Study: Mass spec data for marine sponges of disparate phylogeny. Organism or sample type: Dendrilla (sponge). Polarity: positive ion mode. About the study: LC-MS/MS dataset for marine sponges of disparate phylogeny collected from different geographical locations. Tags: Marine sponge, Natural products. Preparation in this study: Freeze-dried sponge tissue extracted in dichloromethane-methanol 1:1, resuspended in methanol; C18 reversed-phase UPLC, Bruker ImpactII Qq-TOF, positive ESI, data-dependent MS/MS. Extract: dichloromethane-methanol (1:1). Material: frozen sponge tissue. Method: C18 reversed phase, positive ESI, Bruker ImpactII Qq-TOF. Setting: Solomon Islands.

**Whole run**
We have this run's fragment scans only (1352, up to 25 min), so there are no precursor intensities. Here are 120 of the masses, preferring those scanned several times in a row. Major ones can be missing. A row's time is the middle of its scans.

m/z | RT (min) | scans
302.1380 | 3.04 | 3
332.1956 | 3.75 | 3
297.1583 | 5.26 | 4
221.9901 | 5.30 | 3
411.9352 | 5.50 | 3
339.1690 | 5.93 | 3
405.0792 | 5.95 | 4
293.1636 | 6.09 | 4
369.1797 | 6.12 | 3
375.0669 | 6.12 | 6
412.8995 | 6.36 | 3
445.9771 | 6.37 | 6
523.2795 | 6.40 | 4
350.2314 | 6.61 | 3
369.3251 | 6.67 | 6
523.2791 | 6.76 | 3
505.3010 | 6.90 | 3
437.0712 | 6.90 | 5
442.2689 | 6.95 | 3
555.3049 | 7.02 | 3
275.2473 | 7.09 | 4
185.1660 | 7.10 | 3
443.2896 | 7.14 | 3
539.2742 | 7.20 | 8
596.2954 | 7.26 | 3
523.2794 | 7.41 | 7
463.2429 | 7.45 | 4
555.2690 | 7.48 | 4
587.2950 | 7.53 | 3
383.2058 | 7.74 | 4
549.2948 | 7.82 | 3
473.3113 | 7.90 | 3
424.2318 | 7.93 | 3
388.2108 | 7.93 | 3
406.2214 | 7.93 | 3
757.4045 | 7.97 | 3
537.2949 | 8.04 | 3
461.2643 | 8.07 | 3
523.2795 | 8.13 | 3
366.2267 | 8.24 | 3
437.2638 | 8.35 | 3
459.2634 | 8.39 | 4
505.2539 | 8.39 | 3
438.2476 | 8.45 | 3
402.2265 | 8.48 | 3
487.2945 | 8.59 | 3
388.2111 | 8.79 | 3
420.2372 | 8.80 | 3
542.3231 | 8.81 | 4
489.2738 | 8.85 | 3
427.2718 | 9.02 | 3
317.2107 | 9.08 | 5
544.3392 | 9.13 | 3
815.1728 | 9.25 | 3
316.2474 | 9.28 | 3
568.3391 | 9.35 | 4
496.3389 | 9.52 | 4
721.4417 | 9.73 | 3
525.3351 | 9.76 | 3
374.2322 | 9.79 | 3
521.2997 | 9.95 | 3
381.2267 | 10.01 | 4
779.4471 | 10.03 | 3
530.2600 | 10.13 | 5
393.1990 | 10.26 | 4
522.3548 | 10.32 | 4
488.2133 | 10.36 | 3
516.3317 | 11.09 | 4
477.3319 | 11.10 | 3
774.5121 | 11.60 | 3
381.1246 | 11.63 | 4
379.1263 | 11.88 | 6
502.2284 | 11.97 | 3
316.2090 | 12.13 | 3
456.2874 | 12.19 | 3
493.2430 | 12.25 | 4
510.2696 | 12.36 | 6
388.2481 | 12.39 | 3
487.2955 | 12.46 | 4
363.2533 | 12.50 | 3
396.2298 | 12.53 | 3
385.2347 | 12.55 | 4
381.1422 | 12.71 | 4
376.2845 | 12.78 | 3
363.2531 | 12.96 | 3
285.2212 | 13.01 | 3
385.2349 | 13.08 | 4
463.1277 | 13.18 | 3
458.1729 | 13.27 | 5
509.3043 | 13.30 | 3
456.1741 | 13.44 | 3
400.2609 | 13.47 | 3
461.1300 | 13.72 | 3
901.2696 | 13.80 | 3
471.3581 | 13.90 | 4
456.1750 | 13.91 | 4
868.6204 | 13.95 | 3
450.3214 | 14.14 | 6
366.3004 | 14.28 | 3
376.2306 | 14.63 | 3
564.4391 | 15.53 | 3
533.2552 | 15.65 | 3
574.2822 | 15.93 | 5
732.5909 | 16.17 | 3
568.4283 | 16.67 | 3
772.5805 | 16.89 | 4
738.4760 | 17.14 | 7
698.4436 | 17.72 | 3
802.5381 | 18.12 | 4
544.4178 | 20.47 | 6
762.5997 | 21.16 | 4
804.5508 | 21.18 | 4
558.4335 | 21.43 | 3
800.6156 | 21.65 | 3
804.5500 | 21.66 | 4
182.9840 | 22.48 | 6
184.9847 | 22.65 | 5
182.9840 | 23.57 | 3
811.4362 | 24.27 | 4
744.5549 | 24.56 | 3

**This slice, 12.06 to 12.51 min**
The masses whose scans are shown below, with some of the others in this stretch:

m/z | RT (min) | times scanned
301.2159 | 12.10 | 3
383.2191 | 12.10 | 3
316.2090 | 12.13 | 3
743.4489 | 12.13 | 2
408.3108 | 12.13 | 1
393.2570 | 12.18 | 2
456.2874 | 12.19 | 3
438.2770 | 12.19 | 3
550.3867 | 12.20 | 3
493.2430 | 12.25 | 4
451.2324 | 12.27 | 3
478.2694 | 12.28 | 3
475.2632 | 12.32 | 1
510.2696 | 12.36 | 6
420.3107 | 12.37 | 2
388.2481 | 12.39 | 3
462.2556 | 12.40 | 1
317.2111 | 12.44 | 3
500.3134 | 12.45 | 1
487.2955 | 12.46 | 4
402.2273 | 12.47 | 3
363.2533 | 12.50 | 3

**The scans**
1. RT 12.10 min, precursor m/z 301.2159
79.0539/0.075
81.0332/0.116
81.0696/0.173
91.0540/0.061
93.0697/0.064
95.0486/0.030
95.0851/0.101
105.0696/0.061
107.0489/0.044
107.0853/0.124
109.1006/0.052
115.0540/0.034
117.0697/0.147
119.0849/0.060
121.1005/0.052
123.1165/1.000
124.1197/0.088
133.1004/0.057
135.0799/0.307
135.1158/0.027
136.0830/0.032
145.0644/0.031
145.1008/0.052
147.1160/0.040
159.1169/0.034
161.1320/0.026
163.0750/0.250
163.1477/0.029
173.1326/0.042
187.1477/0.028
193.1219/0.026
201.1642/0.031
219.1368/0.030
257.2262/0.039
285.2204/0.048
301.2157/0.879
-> Ion formula C20H29O2+; adduct and structure open.
Annotated peaks: m/z 79.0539 C6H7+; m/z 81.0332 C5H5O+; m/z 81.0696 C6H9+; m/z 91.0540 C7H7+; m/z 93.0697 C7H9+; m/z 95.0851 C7H11+; m/z 105.0696 C8H9+; m/z 107.0489 C7H7O+; m/z 107.0853 C8H11+; m/z 109.1006 C8H13+; m/z 117.0697 C9H9+; m/z 119.0849 C9H11+; m/z 121.1005 C9H13+; m/z 123.1165 C9H15+; m/z 133.1004 C10H13+; m/z 135.0799 C9H11O+; m/z 145.1008 C11H13+; m/z 147.1160 C11H15+; m/z 163.0750 C10H11O2+; m/z 173.1326 C13H17+; m/z 301.2157 C20H29O2+ (precursor)

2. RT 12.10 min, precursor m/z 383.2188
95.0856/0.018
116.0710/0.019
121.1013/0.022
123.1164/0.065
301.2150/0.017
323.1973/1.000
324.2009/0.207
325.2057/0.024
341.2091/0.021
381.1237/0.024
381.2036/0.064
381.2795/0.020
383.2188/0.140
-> Ion formula C22H32NaO4+; adduct and structure open. Class: Prenol lipids.
Annotated peaks: m/z 123.1164 C9H15+; m/z 323.1973 C20H28NaO2+; m/z 383.2188 C22H32NaO4+ (precursor)

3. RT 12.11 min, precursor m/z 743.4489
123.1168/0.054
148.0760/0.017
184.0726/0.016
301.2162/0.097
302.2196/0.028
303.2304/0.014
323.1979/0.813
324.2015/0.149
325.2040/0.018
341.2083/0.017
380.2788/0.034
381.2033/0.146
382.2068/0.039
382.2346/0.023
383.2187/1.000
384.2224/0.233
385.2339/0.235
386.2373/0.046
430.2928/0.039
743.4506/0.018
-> Ion formula C44H64NaO8+; adduct and structure open.
Annotated peaks: m/z 123.1168 C9H15+; m/z 301.2162 C20H29O2+; m/z 743.4506 C44H64NaO8+ (precursor)

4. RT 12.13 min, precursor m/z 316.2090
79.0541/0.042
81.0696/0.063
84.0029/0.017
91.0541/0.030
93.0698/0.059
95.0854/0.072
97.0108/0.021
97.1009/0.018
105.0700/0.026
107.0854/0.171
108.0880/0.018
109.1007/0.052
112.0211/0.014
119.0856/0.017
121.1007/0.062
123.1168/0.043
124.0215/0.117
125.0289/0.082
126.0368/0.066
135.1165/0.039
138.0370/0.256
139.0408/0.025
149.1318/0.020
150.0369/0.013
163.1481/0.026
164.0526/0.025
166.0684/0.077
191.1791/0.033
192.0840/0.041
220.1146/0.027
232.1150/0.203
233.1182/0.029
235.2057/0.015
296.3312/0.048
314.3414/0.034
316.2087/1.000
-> Tentative composition C20H30NS+.
Annotated peaks: m/z 79.0541 C6H7+; m/z 81.0696 C6H9+; m/z 91.0541 C7H7+; m/z 93.0698 C7H9+; m/z 95.0854 C7H11+; m/z 97.0108 C5H5S+; m/z 97.1009 C7H13+; m/z 105.0700 C8H9+; m/z 107.0854 C8H11+; m/z 109.1007 C8H13+; m/z 112.0211 C5H6NS+; m/z 119.0856 C9H11+; m/z 121.1007 C9H13+; m/z 123.1168 C9H15+; m/z 124.0215 C6H6NS+; m/z 126.0368 C6H8NS+; m/z 135.1165 C10H15+; m/z 138.0370 C7H8NS+; m/z 149.1318 C11H17+; m/z 150.0369 C8H8NS+; m/z 163.1481 C12H19+; m/z 164.0526 C9H10NS+; m/z 166.0684 C9H12NS+; m/z 191.1791 C14H23+; m/z 192.0840 C11H14NS+; m/z 220.1146 C13H18NS+; m/z 232.1150 C14H18NS+; m/z 316.2087 C20H30NS+ (precursor)

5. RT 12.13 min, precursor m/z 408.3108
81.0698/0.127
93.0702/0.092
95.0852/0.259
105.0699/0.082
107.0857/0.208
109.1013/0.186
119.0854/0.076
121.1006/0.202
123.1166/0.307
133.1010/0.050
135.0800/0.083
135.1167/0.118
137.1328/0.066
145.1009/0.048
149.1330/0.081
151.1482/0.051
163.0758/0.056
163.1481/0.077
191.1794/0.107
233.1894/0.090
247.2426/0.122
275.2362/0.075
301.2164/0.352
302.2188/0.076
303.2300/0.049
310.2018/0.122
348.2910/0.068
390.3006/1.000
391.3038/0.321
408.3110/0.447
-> C24H42NO4+; most likely C24H41NO4 as [M+H]+. No structure assigned.
Annotated peaks: m/z 81.0698 C6H9+; m/z 93.0702 C7H9+; m/z 95.0852 C7H11+; m/z 105.0699 C8H9+; m/z 107.0857 C8H11+; m/z 109.1013 C8H13+; m/z 119.0854 C9H11+; m/z 121.1006 C9H13+; m/z 123.1166 C9H15+; m/z 133.1010 C10H13+; m/z 135.0800 C9H11O+; m/z 135.1167 C10H15+; m/z 137.1328 C10H17+; m/z 145.1009 C11H13+; m/z 149.1330 C11H17+; m/z 151.1482 C11H19+; m/z 163.0758 C10H11O2+; m/z 163.1481 C12H19+; m/z 191.1794 C14H23+; m/z 233.1894 C16H25O+; m/z 247.2426 C18H31+; m/z 275.2362 C19H31O+; m/z 303.2300 C20H31O2+; m/z 310.2018 C17H28NO4+; m/z 348.2910 C22H38NO2+; m/z 390.3006 C24H40NO3+; m/z 408.3110 C24H42NO4+ (precursor)

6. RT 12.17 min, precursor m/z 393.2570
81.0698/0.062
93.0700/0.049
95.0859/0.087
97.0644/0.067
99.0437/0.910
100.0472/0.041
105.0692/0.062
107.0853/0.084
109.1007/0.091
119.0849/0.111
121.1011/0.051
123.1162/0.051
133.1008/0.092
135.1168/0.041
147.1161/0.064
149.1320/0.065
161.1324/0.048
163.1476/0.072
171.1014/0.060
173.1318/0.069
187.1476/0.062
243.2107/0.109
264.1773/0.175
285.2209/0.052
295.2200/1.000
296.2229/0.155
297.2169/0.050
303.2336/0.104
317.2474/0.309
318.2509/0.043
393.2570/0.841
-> Fragments with one fitting formula: 163.1476 C12H19+, 149.1320 C11H17+, 133.1008 C10H13+, 121.1011 C9H13+, 119.0849 C9H11+, 109.1007 C8H13+, 107.0853 C8H11+, 95.0859 C7H11+, 81.0698 C6H9+. Candidate ion formulas, none certain: C22H37N2O2S+, score 0.26. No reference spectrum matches.

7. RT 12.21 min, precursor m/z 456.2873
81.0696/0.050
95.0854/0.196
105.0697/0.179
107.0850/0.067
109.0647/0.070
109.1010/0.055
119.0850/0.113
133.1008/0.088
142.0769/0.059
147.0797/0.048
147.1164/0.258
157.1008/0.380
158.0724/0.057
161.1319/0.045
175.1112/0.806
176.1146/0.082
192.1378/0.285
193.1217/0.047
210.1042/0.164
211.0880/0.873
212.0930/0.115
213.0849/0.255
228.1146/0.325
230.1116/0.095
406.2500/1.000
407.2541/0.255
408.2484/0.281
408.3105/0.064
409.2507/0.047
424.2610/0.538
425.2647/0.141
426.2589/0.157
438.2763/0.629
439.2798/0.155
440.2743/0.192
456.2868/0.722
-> Tentative composition C25H43ClNO4+.
Annotated peaks: m/z 81.0696 C6H9+; m/z 95.0854 C7H11+; m/z 105.0697 C8H9+; m/z 107.0850 C8H11+; m/z 109.0647 C7H9O+; m/z 109.1010 C8H13+; m/z 119.0850 C9H11+; m/z 133.1008 C10H13+; m/z 147.0797 C10H11O+; m/z 147.1164 C11H15+; m/z 157.1008 C12H13+; m/z 158.0724 C8H13ClN+; m/z 161.1319 C12H17+; m/z 175.1112 C12H15O+; m/z 192.1378 C12H18NO+; m/z 193.1217 C12H17O2+; m/z 210.1042 C12H17ClN+; m/z 211.0880 C12H16ClO+; m/z 228.1146 C12H19ClNO+; m/z 406.2500 C24H37ClNO2+; m/z 408.3105 C24H42NO4+; m/z 424.2610 C24H39ClNO3+; m/z 438.2763 C25H41ClNO3+; m/z 456.2868 C25H43ClNO4+ (precursor)

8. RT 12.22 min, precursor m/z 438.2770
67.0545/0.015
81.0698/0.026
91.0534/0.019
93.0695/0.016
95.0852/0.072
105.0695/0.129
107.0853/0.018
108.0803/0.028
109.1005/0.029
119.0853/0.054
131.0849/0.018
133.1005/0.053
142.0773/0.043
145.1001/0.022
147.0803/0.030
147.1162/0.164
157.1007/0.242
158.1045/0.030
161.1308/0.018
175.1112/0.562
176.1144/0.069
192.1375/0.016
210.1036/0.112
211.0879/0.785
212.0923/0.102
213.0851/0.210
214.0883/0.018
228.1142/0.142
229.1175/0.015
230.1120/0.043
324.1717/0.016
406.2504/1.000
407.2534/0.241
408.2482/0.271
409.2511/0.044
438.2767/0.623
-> C25H41ClNO3+; most likely C25H40ClNO3 as [M+H]+. No structure assigned. Class: Prenol lipids.
Annotated peaks: m/z 95.0852 C7H11+; m/z 105.0695 C8H9+; m/z 119.0853 C9H11+; m/z 133.1005 C10H13+; m/z 147.1162 C11H15+; m/z 157.1007 C12H13+; m/z 175.1112 C12H15O+; m/z 210.1036 C12H17ClN+; m/z 211.0879 C12H16ClO+; m/z 228.1142 C12H19ClNO+; m/z 406.2504 C24H37ClNO2+; m/z 438.2767 C25H41ClNO3+ (precursor)

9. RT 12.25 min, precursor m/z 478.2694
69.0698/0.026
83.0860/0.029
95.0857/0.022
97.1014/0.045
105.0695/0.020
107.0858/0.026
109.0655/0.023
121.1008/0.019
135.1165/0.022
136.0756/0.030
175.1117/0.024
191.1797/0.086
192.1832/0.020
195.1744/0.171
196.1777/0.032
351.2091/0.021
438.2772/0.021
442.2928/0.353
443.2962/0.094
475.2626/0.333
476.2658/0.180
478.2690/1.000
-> C25H42ClNNaO4+; most likely C25H42ClNO4 as [M+Na]+. No structure assigned. This scan alone may not settle the call.
Annotated peaks: m/z 69.0698 C5H9+; m/z 83.0860 C6H11+; m/z 95.0857 C7H11+; m/z 97.1014 C7H13+; m/z 105.0695 C8H9+; m/z 107.0858 C8H11+; m/z 109.0655 C7H9O+; m/z 121.1008 C9H13+; m/z 135.1165 C10H15+; m/z 136.0756 C8H10NO+; m/z 175.1117 C12H15O+; m/z 191.1797 C14H23+; m/z 195.1744 C13H23O+; m/z 351.2091 C21H32ClO2+; m/z 442.2928 C25H41NNaO4+

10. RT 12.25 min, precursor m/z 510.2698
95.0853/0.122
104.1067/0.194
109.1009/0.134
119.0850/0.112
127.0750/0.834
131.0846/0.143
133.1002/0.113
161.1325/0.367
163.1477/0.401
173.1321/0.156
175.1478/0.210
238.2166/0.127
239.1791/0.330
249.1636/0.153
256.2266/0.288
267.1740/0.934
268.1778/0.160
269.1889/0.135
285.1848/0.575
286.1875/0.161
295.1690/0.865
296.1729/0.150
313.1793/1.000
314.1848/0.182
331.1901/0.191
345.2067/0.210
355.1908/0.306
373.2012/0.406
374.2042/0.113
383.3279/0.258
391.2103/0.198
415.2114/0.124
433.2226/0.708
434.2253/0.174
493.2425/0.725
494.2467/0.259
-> Ion formula C26H40NO9+; adduct and structure open.
Annotated peaks: m/z 95.0853 C7H11+; m/z 109.1009 C8H13+; m/z 119.0850 C9H11+; m/z 127.0750 C7H11O2+; m/z 131.0846 C10H11+; m/z 133.1002 C10H13+; m/z 161.1325 C12H17+; m/z 163.1477 C12H19+; m/z 173.1321 C13H17+; m/z 175.1478 C13H19+; m/z 238.2166 C15H28NO+; m/z 239.1791 C18H23+; m/z 249.1636 C19H21+; m/z 256.2266 C15H30NO2+; m/z 267.1740 C19H23O+; m/z 269.1889 C19H25O+; m/z 285.1848 C19H25O2+; m/z 313.1793 C20H25O3+; m/z 331.1901 C20H27O4+; m/z 345.2067 C21H29O4+; m/z 373.2012 C22H29O5+; m/z 391.2103 C22H31O6+; m/z 415.2114 C24H31O6+; m/z 433.2226 C24H33O7+; m/z 493.2425 C26H37O9+

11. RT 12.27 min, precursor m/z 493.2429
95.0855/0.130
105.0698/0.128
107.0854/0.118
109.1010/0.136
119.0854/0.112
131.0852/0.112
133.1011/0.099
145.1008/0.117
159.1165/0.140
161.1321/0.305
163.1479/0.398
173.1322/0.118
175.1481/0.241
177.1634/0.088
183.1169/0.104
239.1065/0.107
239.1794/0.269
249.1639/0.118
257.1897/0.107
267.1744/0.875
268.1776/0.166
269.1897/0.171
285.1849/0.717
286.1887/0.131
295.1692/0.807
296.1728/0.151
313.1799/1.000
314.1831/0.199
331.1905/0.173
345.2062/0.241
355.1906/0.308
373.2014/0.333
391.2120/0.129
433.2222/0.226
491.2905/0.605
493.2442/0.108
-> C26H37O9+; most likely C26H36O9 as [M+H]+. No structure assigned.
Annotated peaks: m/z 95.0855 C7H11+; m/z 105.0698 C8H9+; m/z 107.0854 C8H11+; m/z 109.1010 C8H13+; m/z 119.0854 C9H11+; m/z 131.0852 C10H11+; m/z 133.1011 C10H13+; m/z 145.1008 C11H13+; m/z 159.1165 C12H15+; m/z 161.1321 C12H17+; m/z 163.1479 C12H19+; m/z 173.1322 C13H17+; m/z 175.1481 C13H19+; m/z 177.1634 C13H21+; m/z 183.1169 C14H15+; m/z 239.1065 C16H15O2+; m/z 239.1794 C18H23+; m/z 249.1639 C19H21+; m/z 257.1897 C18H25O+; m/z 267.1744 C19H23O+; m/z 269.1897 C19H25O+; m/z 285.1849 C19H25O2+; m/z 295.1692 C20H23O2+; m/z 313.1799 C20H25O3+; m/z 331.1905 C20H27O4+; m/z 345.2062 C21H29O4+; m/z 355.1906 C22H27O4+; m/z 373.2014 C22H29O5+; m/z 391.2120 C22H31O6+; m/z 433.2222 C24H33O7+; m/z 493.2442 C26H37O9+ (precursor)

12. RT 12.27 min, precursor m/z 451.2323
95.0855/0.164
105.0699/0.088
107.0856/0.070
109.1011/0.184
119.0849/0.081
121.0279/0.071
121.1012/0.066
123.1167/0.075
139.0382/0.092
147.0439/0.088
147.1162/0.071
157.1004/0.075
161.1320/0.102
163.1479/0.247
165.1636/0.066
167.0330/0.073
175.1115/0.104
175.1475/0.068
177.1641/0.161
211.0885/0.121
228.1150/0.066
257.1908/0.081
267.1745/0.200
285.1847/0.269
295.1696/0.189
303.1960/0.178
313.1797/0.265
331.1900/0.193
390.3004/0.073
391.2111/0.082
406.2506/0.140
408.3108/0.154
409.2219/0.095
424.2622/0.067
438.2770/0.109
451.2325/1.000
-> C24H35O8+; most likely C24H34O8 as [M+H]+. No structure assigned.
Annotated peaks: m/z 95.0855 C7H11+; m/z 105.0699 C8H9+; m/z 107.0856 C8H11+; m/z 109.1011 C8H13+; m/z 119.0849 C9H11+; m/z 121.0279 C7H5O2+; m/z 121.1012 C9H13+; m/z 123.1167 C9H15+; m/z 139.0382 C7H7O3+; m/z 147.0439 C9H7O2+; m/z 147.1162 C11H15+; m/z 157.1004 C12H13+; m/z 161.1320 C12H17+; m/z 163.1479 C12H19+; m/z 165.1636 C12H21+; m/z 167.0330 C8H7O4+; m/z 175.1115 C12H15O+; m/z 175.1475 C13H19+; m/z 177.1641 C13H21+; m/z 257.1908 C18H25O+; m/z 267.1745 C19H23O+; m/z 285.1847 C19H25O2+; m/z 303.1960 C19H27O3+; m/z 313.1797 C20H25O3+; m/z 331.1900 C20H27O4+; m/z 391.2111 C22H31O6+; m/z 409.2219 C22H33O7+; m/z 451.2325 C24H35O8+ (precursor)

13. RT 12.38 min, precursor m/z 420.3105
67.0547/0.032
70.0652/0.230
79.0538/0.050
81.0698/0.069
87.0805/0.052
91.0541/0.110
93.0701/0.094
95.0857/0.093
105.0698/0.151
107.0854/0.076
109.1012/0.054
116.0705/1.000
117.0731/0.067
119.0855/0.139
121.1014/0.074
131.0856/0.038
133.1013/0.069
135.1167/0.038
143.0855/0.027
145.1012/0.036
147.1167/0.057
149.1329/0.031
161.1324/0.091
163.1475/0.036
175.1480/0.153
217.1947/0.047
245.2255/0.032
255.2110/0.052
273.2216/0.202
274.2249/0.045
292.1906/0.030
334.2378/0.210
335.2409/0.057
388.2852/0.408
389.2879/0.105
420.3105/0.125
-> C25H42NO4+; most likely C25H41NO4 as [M+H]+. No structure assigned.
Annotated peaks: m/z 70.0652 C4H8N+; m/z 79.0538 C6H7+; m/z 81.0698 C6H9+; m/z 87.0805 C5H11O+; m/z 91.0541 C7H7+; m/z 93.0701 C7H9+; m/z 95.0857 C7H11+; m/z 105.0698 C8H9+; m/z 107.0854 C8H11+; m/z 109.1012 C8H13+; m/z 116.0705 C5H10NO2+; m/z 119.0855 C9H11+; m/z 121.1014 C9H13+; m/z 133.1013 C10H13+; m/z 147.1167 C11H15+; m/z 161.1324 C12H17+; m/z 175.1480 C13H19+; m/z 217.1947 C16H25+; m/z 255.2110 C19H27+; m/z 273.2216 C19H29O+; m/z 334.2378 C20H32NO3+; m/z 388.2852 C24H38NO3+; m/z 420.3105 C25H42NO4+ (precursor)

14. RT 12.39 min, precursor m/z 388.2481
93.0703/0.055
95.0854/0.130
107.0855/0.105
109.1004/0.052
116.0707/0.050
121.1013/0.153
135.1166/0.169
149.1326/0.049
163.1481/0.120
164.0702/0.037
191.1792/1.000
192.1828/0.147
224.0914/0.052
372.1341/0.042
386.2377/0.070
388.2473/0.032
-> Ion formula C23H34NO4+; adduct and structure open.
Annotated peaks: m/z 93.0703 C7H9+; m/z 95.0854 C7H11+; m/z 107.0855 C8H11+; m/z 109.1004 C8H13+; m/z 116.0707 C5H10NO2+; m/z 121.1013 C9H13+; m/z 135.1166 C10H15+; m/z 149.1326 C11H17+; m/z 163.1481 C12H19+; m/z 191.1792 C14H23+; m/z 224.0914 C11H14NO4+; m/z 388.2473 C23H34NO4+ (precursor)

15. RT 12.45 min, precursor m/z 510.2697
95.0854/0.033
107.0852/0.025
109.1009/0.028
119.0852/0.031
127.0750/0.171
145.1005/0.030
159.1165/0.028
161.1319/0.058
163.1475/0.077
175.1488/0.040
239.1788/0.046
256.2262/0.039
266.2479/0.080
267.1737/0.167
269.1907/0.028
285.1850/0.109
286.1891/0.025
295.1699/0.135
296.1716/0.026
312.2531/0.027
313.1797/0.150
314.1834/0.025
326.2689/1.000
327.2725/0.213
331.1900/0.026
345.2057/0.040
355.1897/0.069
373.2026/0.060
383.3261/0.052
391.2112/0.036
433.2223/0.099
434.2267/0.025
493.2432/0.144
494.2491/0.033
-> Ion formula C26H40NO9+; adduct and structure open.
Annotated peaks: m/z 127.0750 C7H11O2+; m/z 161.1319 C12H17+; m/z 163.1475 C12H19+; m/z 175.1488 C13H19+; m/z 239.1788 C18H23+; m/z 266.2479 C17H32NO+; m/z 267.1737 C19H23O+; m/z 285.1850 C19H25O2+; m/z 313.1797 C20H25O3+; m/z 326.2689 C19H36NO3+; m/z 345.2057 C21H29O4+; m/z 433.2223 C24H33O7+; m/z 493.2432 C26H37O9+

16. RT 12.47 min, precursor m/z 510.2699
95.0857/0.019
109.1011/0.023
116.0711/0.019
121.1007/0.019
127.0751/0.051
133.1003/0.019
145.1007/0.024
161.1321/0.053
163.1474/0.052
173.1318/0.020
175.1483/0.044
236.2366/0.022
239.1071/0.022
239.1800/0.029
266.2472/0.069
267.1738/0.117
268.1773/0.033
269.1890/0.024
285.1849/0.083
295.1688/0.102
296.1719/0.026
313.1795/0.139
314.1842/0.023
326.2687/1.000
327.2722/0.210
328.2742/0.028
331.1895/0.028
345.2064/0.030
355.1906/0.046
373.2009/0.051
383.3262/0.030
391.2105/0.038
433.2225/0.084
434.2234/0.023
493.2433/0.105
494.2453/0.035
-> Ion formula C26H40NO9+; adduct and structure open.
Annotated peaks: m/z 127.0751 C7H11O2+; m/z 161.1321 C12H17+; m/z 163.1474 C12H19+; m/z 175.1483 C13H19+; m/z 266.2472 C17H32NO+; m/z 267.1738 C19H23O+; m/z 285.1849 C19H25O2+; m/z 313.1795 C20H25O3+; m/z 326.2687 C19H36NO3+; m/z 373.2009 C22H29O5+; m/z 433.2225 C24H33O7+; m/z 493.2433 C26H37O9+

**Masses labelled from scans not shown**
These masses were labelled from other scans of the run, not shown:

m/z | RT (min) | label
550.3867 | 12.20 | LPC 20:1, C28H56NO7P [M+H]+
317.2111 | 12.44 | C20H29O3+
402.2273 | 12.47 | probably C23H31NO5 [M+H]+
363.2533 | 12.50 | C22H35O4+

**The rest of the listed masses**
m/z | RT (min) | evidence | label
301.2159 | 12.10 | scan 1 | C20H29O2+
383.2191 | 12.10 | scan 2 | C22H32NaO4+
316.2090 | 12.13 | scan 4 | tentatively C20H30NS+
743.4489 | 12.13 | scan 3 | C44H64NaO8+
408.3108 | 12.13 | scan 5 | probably C24H41NO4 [M+H]+
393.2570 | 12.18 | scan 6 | unknown
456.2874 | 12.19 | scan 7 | tentatively C25H43ClNO4+
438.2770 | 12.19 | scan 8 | probably C25H40ClNO3 [M+H]+
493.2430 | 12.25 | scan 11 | probably C26H36O9 [M+H]+
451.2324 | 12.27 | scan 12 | probably C24H34O8 [M+H]+
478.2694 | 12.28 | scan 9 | probably C25H42ClNO4 [M+Na]+
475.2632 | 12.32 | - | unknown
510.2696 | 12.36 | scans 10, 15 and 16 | C26H40NO9+
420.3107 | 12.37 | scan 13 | probably C25H41NO4 [M+H]+
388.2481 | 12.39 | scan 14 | C23H34NO4+
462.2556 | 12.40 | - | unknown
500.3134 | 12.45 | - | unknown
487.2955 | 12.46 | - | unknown